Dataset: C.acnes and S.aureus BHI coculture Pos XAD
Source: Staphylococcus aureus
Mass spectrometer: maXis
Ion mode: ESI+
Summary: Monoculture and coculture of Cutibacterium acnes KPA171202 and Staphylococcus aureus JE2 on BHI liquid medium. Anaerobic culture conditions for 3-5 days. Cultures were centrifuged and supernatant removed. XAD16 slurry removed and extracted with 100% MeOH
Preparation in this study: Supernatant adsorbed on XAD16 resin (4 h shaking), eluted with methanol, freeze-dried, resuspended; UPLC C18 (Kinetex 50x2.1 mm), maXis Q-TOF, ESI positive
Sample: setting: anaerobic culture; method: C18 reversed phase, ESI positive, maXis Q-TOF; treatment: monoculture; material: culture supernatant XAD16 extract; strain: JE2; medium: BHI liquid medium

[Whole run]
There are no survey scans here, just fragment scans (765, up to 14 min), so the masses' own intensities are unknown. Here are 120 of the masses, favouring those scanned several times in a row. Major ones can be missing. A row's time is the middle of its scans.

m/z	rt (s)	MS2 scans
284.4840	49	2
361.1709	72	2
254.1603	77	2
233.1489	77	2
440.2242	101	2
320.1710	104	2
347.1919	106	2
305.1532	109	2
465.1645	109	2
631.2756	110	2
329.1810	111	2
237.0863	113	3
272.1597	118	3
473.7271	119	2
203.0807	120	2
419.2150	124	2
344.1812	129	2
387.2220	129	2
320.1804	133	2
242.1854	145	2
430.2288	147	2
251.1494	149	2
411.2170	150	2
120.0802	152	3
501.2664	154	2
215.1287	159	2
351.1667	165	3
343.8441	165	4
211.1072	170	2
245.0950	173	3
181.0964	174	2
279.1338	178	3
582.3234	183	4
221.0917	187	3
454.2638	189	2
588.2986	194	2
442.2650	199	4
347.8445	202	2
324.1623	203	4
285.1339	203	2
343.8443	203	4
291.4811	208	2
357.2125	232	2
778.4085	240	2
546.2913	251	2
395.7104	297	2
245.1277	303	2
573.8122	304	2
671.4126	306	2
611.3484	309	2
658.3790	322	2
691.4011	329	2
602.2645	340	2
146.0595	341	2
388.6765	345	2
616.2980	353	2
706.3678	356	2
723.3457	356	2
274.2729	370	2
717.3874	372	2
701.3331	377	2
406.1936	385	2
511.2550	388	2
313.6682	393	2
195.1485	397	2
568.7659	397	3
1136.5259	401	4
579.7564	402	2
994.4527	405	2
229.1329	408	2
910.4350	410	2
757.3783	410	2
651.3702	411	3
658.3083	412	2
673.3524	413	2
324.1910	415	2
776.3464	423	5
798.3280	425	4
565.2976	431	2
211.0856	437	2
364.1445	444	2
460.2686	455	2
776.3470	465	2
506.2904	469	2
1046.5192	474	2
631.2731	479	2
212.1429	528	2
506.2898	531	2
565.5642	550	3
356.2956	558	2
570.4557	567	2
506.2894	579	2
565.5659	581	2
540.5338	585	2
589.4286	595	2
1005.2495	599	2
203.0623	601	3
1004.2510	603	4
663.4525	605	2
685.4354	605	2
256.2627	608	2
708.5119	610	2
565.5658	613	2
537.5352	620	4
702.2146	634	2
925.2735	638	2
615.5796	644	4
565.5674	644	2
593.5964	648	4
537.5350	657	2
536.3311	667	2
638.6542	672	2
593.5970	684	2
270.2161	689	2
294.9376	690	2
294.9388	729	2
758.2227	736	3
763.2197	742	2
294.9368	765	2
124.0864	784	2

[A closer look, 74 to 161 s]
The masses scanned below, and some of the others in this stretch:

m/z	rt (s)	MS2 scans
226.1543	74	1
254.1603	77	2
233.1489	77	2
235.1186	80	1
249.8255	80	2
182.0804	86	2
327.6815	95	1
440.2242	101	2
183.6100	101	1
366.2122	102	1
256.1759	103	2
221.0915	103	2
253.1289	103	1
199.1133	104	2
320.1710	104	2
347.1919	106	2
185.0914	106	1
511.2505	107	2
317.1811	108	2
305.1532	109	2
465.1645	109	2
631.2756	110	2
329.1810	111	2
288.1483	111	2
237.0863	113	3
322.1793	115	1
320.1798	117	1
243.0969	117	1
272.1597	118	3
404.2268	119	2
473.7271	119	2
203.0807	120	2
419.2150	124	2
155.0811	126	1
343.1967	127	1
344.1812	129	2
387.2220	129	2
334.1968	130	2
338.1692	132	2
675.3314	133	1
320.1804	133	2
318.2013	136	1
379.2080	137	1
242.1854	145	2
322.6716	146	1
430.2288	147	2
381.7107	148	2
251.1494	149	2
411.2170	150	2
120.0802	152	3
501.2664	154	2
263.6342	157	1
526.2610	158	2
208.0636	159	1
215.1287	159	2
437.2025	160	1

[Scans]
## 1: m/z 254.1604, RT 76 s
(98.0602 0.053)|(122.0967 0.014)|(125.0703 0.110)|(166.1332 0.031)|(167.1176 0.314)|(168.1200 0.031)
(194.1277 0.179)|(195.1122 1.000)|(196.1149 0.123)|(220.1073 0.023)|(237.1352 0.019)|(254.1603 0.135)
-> [M+H]+ of C11H19N5O2; a weak lead is Verpacamide A, NC(N)=NCCCC1NC(=O)C2CCCN2C1=O or something close to it. Estimated probability 0.59.
Peak formulas, by exact mass:
- m/z 254.1603 C11H20N5O2+ precursor
- m/z 195.1122 C10H15N2O2+ (loss of CH5N3)
- m/z 194.1277 C10H16N3O+ (loss of CH4N2O)
- m/z 167.1176 C9H15N2O+ (loss of C2H5N3O)
- m/z 125.0703 C6H9N2O+
- m/z 98.0602 C5H8NO+

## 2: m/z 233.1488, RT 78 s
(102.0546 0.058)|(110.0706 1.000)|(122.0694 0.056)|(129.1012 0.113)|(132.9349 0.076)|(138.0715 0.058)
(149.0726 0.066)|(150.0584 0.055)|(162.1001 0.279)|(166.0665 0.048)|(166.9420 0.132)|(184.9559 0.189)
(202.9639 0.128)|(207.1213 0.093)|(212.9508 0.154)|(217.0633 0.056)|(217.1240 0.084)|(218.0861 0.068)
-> Fragments with one fitting formula: 110.0706 C5H8N3+, 102.0546 C4H8NO2+. Commonly read as 110.0706 (histidine immonium), though other structures fit.

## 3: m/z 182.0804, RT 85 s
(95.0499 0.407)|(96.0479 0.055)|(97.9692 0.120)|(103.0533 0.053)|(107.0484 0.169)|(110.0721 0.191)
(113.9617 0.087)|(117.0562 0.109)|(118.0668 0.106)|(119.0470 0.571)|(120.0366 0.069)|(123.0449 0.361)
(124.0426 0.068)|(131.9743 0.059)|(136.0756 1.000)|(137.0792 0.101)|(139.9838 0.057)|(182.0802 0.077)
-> Precursor loses CH2O2 to 136.0756, C2H5NO2 to 107.0484. Fragments with one fitting formula: 136.0756 C8H10NO+, 103.0533 C8H7+. Commonly read as 136.0756 (tyrosine immonium), though other structures fit.

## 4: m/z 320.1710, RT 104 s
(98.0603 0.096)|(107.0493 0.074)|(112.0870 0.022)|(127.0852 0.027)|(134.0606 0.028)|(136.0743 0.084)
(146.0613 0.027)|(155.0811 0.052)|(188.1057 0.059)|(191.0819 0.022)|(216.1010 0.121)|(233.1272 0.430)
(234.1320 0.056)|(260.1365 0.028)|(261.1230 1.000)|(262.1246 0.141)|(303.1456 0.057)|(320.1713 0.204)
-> [M+H]+ of C15H21N5O3; a weak lead is N=C(N)NCCCC1NC(=O)C(Cc2ccc(O)cc2)NC1=O or something close to it. Estimated probability 0.67.
Peak formulas, by exact mass:
- m/z 320.1713 C15H22N5O3+ precursor
- m/z 261.1230 C14H17N2O3+ (loss of CH5N3)
- m/z 233.1272 C13H17N2O2+ (loss of C2H5N3O)
- m/z 216.1010 C13H14NO2+
- m/z 188.1057 C12H14NO+
- m/z 155.0811 C7H11N2O2+
- m/z 136.0743 C8H10NO+
- m/z 107.0493 C7H7O+
- m/z 98.0603 C5H8NO+

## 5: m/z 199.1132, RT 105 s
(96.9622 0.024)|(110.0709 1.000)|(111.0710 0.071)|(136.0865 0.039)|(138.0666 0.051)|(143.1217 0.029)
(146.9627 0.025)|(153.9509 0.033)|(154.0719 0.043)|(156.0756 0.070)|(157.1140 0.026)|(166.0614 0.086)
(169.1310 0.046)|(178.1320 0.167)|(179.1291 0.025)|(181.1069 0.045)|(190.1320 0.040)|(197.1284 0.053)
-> Not annotated.

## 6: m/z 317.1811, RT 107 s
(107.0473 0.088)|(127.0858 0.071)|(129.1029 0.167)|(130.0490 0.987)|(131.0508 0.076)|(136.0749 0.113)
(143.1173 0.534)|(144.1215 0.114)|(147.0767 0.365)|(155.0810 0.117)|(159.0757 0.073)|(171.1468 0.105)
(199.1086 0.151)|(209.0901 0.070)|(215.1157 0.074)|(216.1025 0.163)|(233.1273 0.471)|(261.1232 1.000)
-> Likely formula C13H24N4O5 ([M+H]+, ion C13H25N4O5+). Estimated probability 0.76.
Peak formulas, by exact mass:
- m/z 199.1086 C12H13N3+•
- m/z 159.0757 C6H11N2O3+
- m/z 155.0810 C7H11N2O2+
- m/z 147.0767 C5H11N2O3+
- m/z 143.1173 C7H15N2O+
- m/z 136.0749 C8H10NO+
- m/z 130.0490 C5H8NO3+
- m/z 127.0858 C6H11N2O+

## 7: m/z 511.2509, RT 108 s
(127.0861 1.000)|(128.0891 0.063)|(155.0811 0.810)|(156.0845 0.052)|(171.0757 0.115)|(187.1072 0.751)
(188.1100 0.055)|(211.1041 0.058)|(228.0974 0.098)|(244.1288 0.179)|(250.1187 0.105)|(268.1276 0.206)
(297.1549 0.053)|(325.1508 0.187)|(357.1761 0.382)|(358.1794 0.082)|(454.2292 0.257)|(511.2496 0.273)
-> [M+H]+ of C22H34N6O8; a weak lead is CC(NC(=O)C1CCCN1C(=O)CNC(=O)C1CC(O)CN1C(=O)C1CCCN1C(=O)CN)C(=O)O or something close to it. Estimated probability 0.57. Likely class: Polypeptides.
Peak formulas, by exact mass:
- m/z 511.2496 C22H35N6O8+ precursor
- m/z 357.1761 C15H25N4O6+
- m/z 297.1549 C13H21N4O4+
- m/z 268.1276 C12H18N3O4+
- m/z 244.1288 C10H18N3O4+
- m/z 228.0974 C9H14N3O4+
- m/z 187.1072 C8H15N2O3+
- m/z 171.0757 C7H11N2O3+
- m/z 155.0811 C7H11N2O2+
- m/z 127.0861 C6H11N2O+

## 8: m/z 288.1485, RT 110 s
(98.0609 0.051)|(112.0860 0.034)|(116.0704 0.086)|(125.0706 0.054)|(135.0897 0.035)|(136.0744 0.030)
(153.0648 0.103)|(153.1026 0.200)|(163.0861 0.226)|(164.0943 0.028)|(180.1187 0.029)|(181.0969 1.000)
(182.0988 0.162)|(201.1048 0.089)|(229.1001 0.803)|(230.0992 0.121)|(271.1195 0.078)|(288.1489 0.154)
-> Likely formula C11H21N5O2S ([M+H]+, ion C11H22N5O2S+). Estimated probability 0.89.
Peak formulas, by exact mass:
- m/z 288.1489 C11H22N5O2S+ precursor
- m/z 229.1001 C10H17N2O2S+ (loss of CH5N3)
- m/z 201.1048 C9H17N2OS+ (loss of C2H5N3O)
- m/z 181.0969 C9H13N2O2+
- m/z 163.0861 C9H11N2O+
- m/z 153.0648 C7H9N2O2+
- m/z 125.0706 C6H9N2O+
- m/z 116.0704 C5H10NO2+
Candidates for C11H21N5O2S [M+H]+, with the chance of each:
- CSCCC1NC(=O)C(CCCNC(=N)N)NC1=O (in silico), p=0.20
- other, p=0.80

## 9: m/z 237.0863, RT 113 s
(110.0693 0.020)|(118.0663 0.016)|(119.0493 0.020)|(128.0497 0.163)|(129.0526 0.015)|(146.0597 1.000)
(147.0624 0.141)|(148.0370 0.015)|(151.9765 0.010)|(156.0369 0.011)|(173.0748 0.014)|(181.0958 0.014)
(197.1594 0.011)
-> Likely formula C11H12N2O4 ([M+H]+, ion C11H13N2O4+). Estimated probability 0.74.
Peak formulas, by exact mass:
- m/z 146.0597 C9H8NO+ (loss of C2H5NO3)
- m/z 128.0497 C9H6N+
Candidates for C11H12N2O4 [M+H]+, with the chance of each:
- 3-(3-hydroxy-2-oxo-2,3-dihydro-1H-indol-3-yl)-alanine, NC(CC1(O)C(=O)Nc2ccccc21)C(=O)O, p=0.22
- Formylkynurenine, NC(CC(=O)c1ccccc1NC=O)C(=O)O, p=0.11
- other, p=0.67

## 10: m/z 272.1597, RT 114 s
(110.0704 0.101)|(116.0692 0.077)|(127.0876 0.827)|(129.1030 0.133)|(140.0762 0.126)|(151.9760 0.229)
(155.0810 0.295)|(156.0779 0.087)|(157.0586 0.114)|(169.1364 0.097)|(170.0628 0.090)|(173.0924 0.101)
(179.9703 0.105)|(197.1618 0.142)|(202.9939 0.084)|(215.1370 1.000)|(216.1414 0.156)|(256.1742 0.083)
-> Likely formula C12H21N3O4 ([M+H]+, ion C12H22N3O4+).

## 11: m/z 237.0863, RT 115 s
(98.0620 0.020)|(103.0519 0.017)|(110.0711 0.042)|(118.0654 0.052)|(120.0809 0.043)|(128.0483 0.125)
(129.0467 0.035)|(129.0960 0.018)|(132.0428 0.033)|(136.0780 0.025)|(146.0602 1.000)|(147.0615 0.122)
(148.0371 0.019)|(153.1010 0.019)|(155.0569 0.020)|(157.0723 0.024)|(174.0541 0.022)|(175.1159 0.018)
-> Likely formula C11H12N2O4 ([M+H]+, ion C11H13N2O4+). Estimated probability 0.72.
Peak formulas, by exact mass:
- m/z 146.0602 C9H8NO+ (loss of C2H5NO3)
- m/z 128.0483 C9H6N+
- m/z 120.0809 C8H10N+
- m/z 118.0654 C8H8N+
Candidates for C11H12N2O4 [M+H]+, with the chance of each:
- 3-(3-hydroxy-2-oxo-2,3-dihydro-1H-indol-3-yl)-alanine, NC(CC1(O)C(=O)Nc2ccccc21)C(=O)O, p=0.21
- Formylkynurenine, NC(CC(=O)c1ccccc1NC=O)C(=O)O, p=0.11
- other, p=0.68

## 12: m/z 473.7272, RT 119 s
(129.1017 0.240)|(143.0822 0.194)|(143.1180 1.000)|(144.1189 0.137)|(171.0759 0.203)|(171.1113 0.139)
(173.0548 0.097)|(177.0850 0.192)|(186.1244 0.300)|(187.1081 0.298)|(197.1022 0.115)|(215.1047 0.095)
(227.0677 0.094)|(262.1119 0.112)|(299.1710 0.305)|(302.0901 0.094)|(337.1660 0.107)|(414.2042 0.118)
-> Fragments with one fitting formula: 173.0548 C6H9N2O4+, 171.0759 C7H11N2O3+, 143.1180 C7H15N2O+, 129.1017 C6H13N2O+.

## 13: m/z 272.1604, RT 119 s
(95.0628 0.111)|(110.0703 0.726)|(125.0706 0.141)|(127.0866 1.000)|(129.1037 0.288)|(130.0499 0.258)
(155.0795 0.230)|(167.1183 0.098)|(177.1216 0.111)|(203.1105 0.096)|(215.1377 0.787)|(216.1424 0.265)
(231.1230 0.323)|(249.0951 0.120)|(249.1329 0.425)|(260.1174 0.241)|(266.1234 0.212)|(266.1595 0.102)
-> Likely formula C12H21N3O4 ([M+H]+, ion C12H22N3O4+). Estimated probability 0.83.
Peak formulas, by exact mass:
- m/z 215.1377 C10H19N2O3+ (loss of C2H3NO)
- m/z 130.0499 C5H8NO3+
- m/z 127.0866 C6H11N2O+
- m/z 125.0706 C6H9N2O+
- m/z 110.0703 C5H8N3+
Candidates for C12H21N3O4 [M+H]+, with the chance of each:
- Gly-Pro-Val, CC(C)C(NC(=O)C1CCCN1C(=O)CN)C(=O)O, p=0.29
- other, p=0.71

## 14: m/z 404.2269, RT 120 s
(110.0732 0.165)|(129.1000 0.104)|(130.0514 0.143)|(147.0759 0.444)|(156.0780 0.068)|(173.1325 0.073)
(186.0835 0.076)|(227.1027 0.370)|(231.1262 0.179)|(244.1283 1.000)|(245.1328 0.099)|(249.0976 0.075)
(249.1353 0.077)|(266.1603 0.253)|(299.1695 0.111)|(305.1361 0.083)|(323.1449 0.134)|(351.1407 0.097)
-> Fragments with one fitting formula: 173.1325 C13H17+, 147.0759 C5H11N2O3+.

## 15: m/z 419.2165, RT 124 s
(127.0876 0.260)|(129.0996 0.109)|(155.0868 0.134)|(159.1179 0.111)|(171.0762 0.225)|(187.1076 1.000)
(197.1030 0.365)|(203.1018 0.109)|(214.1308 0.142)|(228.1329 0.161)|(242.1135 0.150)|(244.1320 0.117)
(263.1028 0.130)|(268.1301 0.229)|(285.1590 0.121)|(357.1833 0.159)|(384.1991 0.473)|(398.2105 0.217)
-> Best ion formula, uncertain: C22H31N2O6+. Estimated probability 0.55.
Peak formulas, by exact mass:
- m/z 285.1590 C17H21N2O2+
- m/z 268.1301 C14H20O5+•
- m/z 244.1320 C15H18NO2+
- m/z 242.1135 C12H18O5+•
- m/z 203.1018 C8H15N2O4+
- m/z 197.1030 C10H15NO3+•
- m/z 187.1076 C8H15N2O3+
- m/z 171.0762 C7H11N2O3+

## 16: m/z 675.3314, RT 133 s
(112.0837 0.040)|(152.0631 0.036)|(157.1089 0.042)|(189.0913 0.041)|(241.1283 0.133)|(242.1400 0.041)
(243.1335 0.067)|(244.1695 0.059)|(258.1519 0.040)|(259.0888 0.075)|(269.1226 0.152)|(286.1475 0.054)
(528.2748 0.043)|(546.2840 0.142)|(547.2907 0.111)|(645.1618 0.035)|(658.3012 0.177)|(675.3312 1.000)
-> Best ion formula, uncertain: C27H47N8O12+. This scan alone may not settle the call. Estimated probability 0.71.
Peak formulas, by exact mass:
- m/z 675.3312 C27H47N8O12+ precursor
- m/z 658.3012 C27H44N7O12+ (loss of NH3)
- m/z 547.2907 C19H43N6O12+
- m/z 244.1695 C16H22NO+
Candidates for C27H46N8O12 [M+H]+, with the chance of each:
- CC(C)CC(NC(=O)C(CCC(=O)O)NC(=O)C(N)CCCN=C(N)N)C(=O)NC(CCC(=O)O)C(=O)NC(CCC(=O)O)C(=O)O, p=0.10
- CCC(C)C(NC(=O)C(CCC(=O)O)NC(=O)C(N)CCCNC(=N)N)C(=O)NC(CCC(=O)O)C(=O)NC(CCC(=O)O)C(=O)O (in silico), p=0.03
- other, p=0.87

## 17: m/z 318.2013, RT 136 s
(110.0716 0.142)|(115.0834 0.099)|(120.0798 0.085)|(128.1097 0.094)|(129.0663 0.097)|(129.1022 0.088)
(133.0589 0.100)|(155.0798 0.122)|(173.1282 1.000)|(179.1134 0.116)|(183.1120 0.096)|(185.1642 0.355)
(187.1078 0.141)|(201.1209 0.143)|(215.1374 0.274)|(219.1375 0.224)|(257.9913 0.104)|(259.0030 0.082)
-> Likely formula C14H27N3O5 ([M+H]+, ion C14H28N3O5+). This scan alone may not settle the call. Estimated probability 0.93.
Peak formulas, by exact mass:
- m/z 215.1374 C10H19N2O3+
- m/z 187.1078 C8H15N2O3+
- m/z 185.1642 C10H21N2O+
- m/z 183.1120 C9H15N2O2+
- m/z 173.1282 C8H17N2O2+
- m/z 129.1022 C6H13N2O+
- m/z 129.0663 C5H9N2O2+
- m/z 120.0798 C8H10N+
- m/z 110.0716 C5H8N3+

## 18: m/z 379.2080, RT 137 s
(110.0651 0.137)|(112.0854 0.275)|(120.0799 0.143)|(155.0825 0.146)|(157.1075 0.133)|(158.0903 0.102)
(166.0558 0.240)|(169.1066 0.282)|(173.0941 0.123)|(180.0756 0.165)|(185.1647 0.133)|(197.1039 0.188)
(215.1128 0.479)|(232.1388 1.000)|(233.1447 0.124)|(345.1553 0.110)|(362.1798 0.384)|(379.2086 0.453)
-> [M+H]+ of C17H26N6O4; a weak lead is Arg-Gly-Phe, NC(N)=NCCCC(N)C(=O)NCC(=O)NC(Cc1ccccc1)C(=O)O or something close to it. Estimated probability 0.67. Likely class: Polypeptides.
Peak formulas, by exact mass:
- m/z 379.2086 C17H27N6O4+ precursor
- m/z 362.1798 C17H24N5O4+ (loss of NH3)
- m/z 232.1388 C8H18N5O3+
- m/z 215.1128 C8H15N4O3+
- m/z 197.1039 C10H15NO3+•
- m/z 185.1647 C10H21N2O+
- m/z 180.0756 C8H10N3O2+
- m/z 173.0941 C10H11N3+•
- m/z 157.1075 C6H13N4O+
- m/z 120.0799 C8H10N+

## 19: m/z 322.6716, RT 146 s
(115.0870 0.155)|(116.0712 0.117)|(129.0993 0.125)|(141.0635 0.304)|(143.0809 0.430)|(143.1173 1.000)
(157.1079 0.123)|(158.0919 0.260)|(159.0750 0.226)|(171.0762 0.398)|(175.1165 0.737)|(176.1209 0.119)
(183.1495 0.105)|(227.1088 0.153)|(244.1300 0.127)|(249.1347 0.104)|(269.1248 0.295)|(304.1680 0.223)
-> No confident match or formula.

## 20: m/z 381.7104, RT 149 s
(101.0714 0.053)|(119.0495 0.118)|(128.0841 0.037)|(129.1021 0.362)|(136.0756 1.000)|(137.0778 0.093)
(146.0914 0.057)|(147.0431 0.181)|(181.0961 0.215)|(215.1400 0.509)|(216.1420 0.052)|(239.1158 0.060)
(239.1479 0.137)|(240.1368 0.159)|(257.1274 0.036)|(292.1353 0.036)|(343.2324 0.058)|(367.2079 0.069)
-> Fragments with one fitting formula: 146.0914 C5H12N3O2+, 136.0756 C8H10NO+, 129.1021 C6H13N2O+. Commonly read as 136.0756 (tyrosine immonium), though other structures fit.

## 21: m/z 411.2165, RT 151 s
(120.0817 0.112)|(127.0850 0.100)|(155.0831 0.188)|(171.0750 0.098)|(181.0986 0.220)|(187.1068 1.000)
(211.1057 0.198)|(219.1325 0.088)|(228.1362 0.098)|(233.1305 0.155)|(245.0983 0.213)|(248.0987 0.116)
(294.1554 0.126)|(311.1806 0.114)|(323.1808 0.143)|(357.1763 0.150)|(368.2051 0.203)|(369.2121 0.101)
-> Fragments with one fitting formula: 171.0750 C7H11N2O3+.

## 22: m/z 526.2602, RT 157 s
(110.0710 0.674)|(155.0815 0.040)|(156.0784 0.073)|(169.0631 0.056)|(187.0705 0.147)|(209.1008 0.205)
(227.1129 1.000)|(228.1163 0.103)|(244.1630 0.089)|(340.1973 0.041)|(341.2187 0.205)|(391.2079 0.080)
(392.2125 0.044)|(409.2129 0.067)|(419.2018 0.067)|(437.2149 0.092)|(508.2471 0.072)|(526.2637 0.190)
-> [M+H]+ of C22H35N7O8; a weak lead is CC(C)CC(NC(=O)CNC(=O)C(N)CCC(=O)O)C(=O)NC(Cc1cnc[nH]1)C(=O)NC(C)C(=O)O or something close to it. Estimated probability 0.52. Likely class: Polypeptides.
Peak formulas, by exact mass:
- m/z 526.2637 C22H36N7O8+ precursor
- m/z 419.2018 C19H27N6O5+
- m/z 392.2125 C15H30N5O7+
- m/z 391.2079 C18H27N6O4+
- m/z 340.1973 C15H26N5O4+
- m/z 227.1129 C9H15N4O3+
- m/z 209.1008 C8H17O6+
- m/z 187.0705 C7H11N2O4+
- m/z 155.0815 C7H11N2O2+
- m/z 110.0710 C5H8N3+
Candidates for C22H35N7O8 [M+H]+, with the chance of each:
- CC(C)CC(NC(=O)CNC(=O)C(N)CCC(=O)O)C(=O)NC(Cc1cnc[nH]1)C(=O)NC(C)C(=O)O, p=0.24
- CCC(C)C(NC(=O)CNC(=O)C(N)CCC(=O)O)C(=O)NC(Cc1cnc[nH]1)C(=O)NC(C)C(=O)O (in silico), p=0.03
- other, p=0.73

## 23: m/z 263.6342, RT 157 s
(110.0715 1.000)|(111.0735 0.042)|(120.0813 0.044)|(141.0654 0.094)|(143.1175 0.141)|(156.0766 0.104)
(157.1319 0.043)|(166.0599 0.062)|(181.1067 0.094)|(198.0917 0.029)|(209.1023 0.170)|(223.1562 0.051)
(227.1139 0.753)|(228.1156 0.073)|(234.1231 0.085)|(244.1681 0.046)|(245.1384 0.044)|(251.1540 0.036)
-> No confident match or formula.

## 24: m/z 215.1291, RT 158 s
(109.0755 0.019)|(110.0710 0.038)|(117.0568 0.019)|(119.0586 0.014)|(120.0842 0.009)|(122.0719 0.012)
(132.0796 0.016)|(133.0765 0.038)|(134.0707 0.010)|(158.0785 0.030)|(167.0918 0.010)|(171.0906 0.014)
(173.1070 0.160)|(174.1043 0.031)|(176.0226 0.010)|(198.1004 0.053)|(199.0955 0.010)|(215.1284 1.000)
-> Best ion formula, uncertain: C12H15N4+. Estimated probability 0.51.
Peak formulas, by exact mass:
- m/z 215.1284 C12H15N4+ precursor
- m/z 173.1070 C11H13N2+ (loss of CH2N2)
- m/z 171.0906 C11H11N2+ (loss of CH4N2)
- m/z 134.0707 C7H8N3+ (loss of C5H7N)
- m/z 133.0765 C8H9N2+ (loss of C4H6N2)
- m/z 132.0796 C9H10N+ (loss of C3H5N3)
- m/z 117.0568 C8H7N+•
- m/z 110.0710 C5H8N3+
- m/z 109.0755 C6H9N2+

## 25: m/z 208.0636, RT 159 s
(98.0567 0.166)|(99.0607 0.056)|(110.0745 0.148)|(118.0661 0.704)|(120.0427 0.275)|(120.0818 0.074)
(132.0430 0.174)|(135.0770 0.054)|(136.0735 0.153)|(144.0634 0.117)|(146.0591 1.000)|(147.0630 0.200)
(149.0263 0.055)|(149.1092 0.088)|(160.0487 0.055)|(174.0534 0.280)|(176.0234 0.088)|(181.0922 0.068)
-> Composition C7H14NO4S+; not identified further. This scan alone may not settle the call. Some main peaks are unassigned, so the spectrum may be mixed.

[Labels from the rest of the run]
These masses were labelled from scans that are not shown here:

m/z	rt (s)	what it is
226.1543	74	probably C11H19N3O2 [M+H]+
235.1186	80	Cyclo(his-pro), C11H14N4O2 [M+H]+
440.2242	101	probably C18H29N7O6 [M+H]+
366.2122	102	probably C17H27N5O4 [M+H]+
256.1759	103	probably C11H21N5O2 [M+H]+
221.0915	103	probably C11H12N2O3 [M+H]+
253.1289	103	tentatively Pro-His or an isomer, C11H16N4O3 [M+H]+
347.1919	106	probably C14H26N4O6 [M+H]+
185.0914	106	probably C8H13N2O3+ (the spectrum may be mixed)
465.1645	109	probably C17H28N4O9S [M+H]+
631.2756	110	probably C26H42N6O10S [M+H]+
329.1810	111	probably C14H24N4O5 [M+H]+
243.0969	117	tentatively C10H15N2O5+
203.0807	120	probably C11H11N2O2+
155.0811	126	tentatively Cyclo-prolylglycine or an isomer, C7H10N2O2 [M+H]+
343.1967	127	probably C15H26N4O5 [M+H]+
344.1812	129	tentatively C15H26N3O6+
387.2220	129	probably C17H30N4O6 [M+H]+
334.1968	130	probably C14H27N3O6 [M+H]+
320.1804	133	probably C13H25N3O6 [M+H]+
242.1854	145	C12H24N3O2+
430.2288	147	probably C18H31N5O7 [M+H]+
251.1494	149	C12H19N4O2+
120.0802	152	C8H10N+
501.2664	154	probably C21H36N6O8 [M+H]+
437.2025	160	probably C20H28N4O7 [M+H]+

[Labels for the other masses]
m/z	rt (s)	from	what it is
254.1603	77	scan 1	tentatively Verpacamide A or an isomer, C11H19N5O2 [M+H]+
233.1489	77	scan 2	no label
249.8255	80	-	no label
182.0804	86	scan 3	no label
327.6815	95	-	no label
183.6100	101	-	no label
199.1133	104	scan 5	no label
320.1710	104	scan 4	tentatively N=C(N)NCCCC1NC(=O)C(Cc2ccc(O)cc2)NC1=O or an isomer, C15H21N5O3 [M+H]+
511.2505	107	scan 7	tentatively CC(NC(=O)C1CCCN1C(=O)CNC(=O)C1CC(O)CN1C(=O)C1CCCN1C(=O)CN)C(=O)O or an isomer, C22H34N6O8 [M+H]+
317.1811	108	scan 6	probably C13H24N4O5 [M+H]+
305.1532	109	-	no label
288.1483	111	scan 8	probably C11H21N5O2S [M+H]+
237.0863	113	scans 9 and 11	probably C11H12N2O4 [M+H]+
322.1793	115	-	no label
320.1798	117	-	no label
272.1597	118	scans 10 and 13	probably C12H21N3O4 [M+H]+
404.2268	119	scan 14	no label
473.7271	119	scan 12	no label
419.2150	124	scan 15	tentatively C22H31N2O6+
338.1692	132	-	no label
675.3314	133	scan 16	tentatively C27H47N8O12+
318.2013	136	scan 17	probably C14H27N3O5 [M+H]+
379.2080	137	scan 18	tentatively Arg-Gly-Phe or an isomer, C17H26N6O4 [M+H]+
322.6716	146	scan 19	no label
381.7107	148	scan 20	no label
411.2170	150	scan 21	no label
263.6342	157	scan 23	no label
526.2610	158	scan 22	tentatively CC(C)CC(NC(=O)CNC(=O)C(N)CCC(=O)O)C(=O)NC(Cc1cnc[nH]1)C(=O)NC(C)C(=O)O or an isomer, C22H35N7O8 [M+H]+
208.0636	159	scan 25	probably C7H14NO4S+ (the spectrum may be mixed)
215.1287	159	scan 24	tentatively C12H15N4+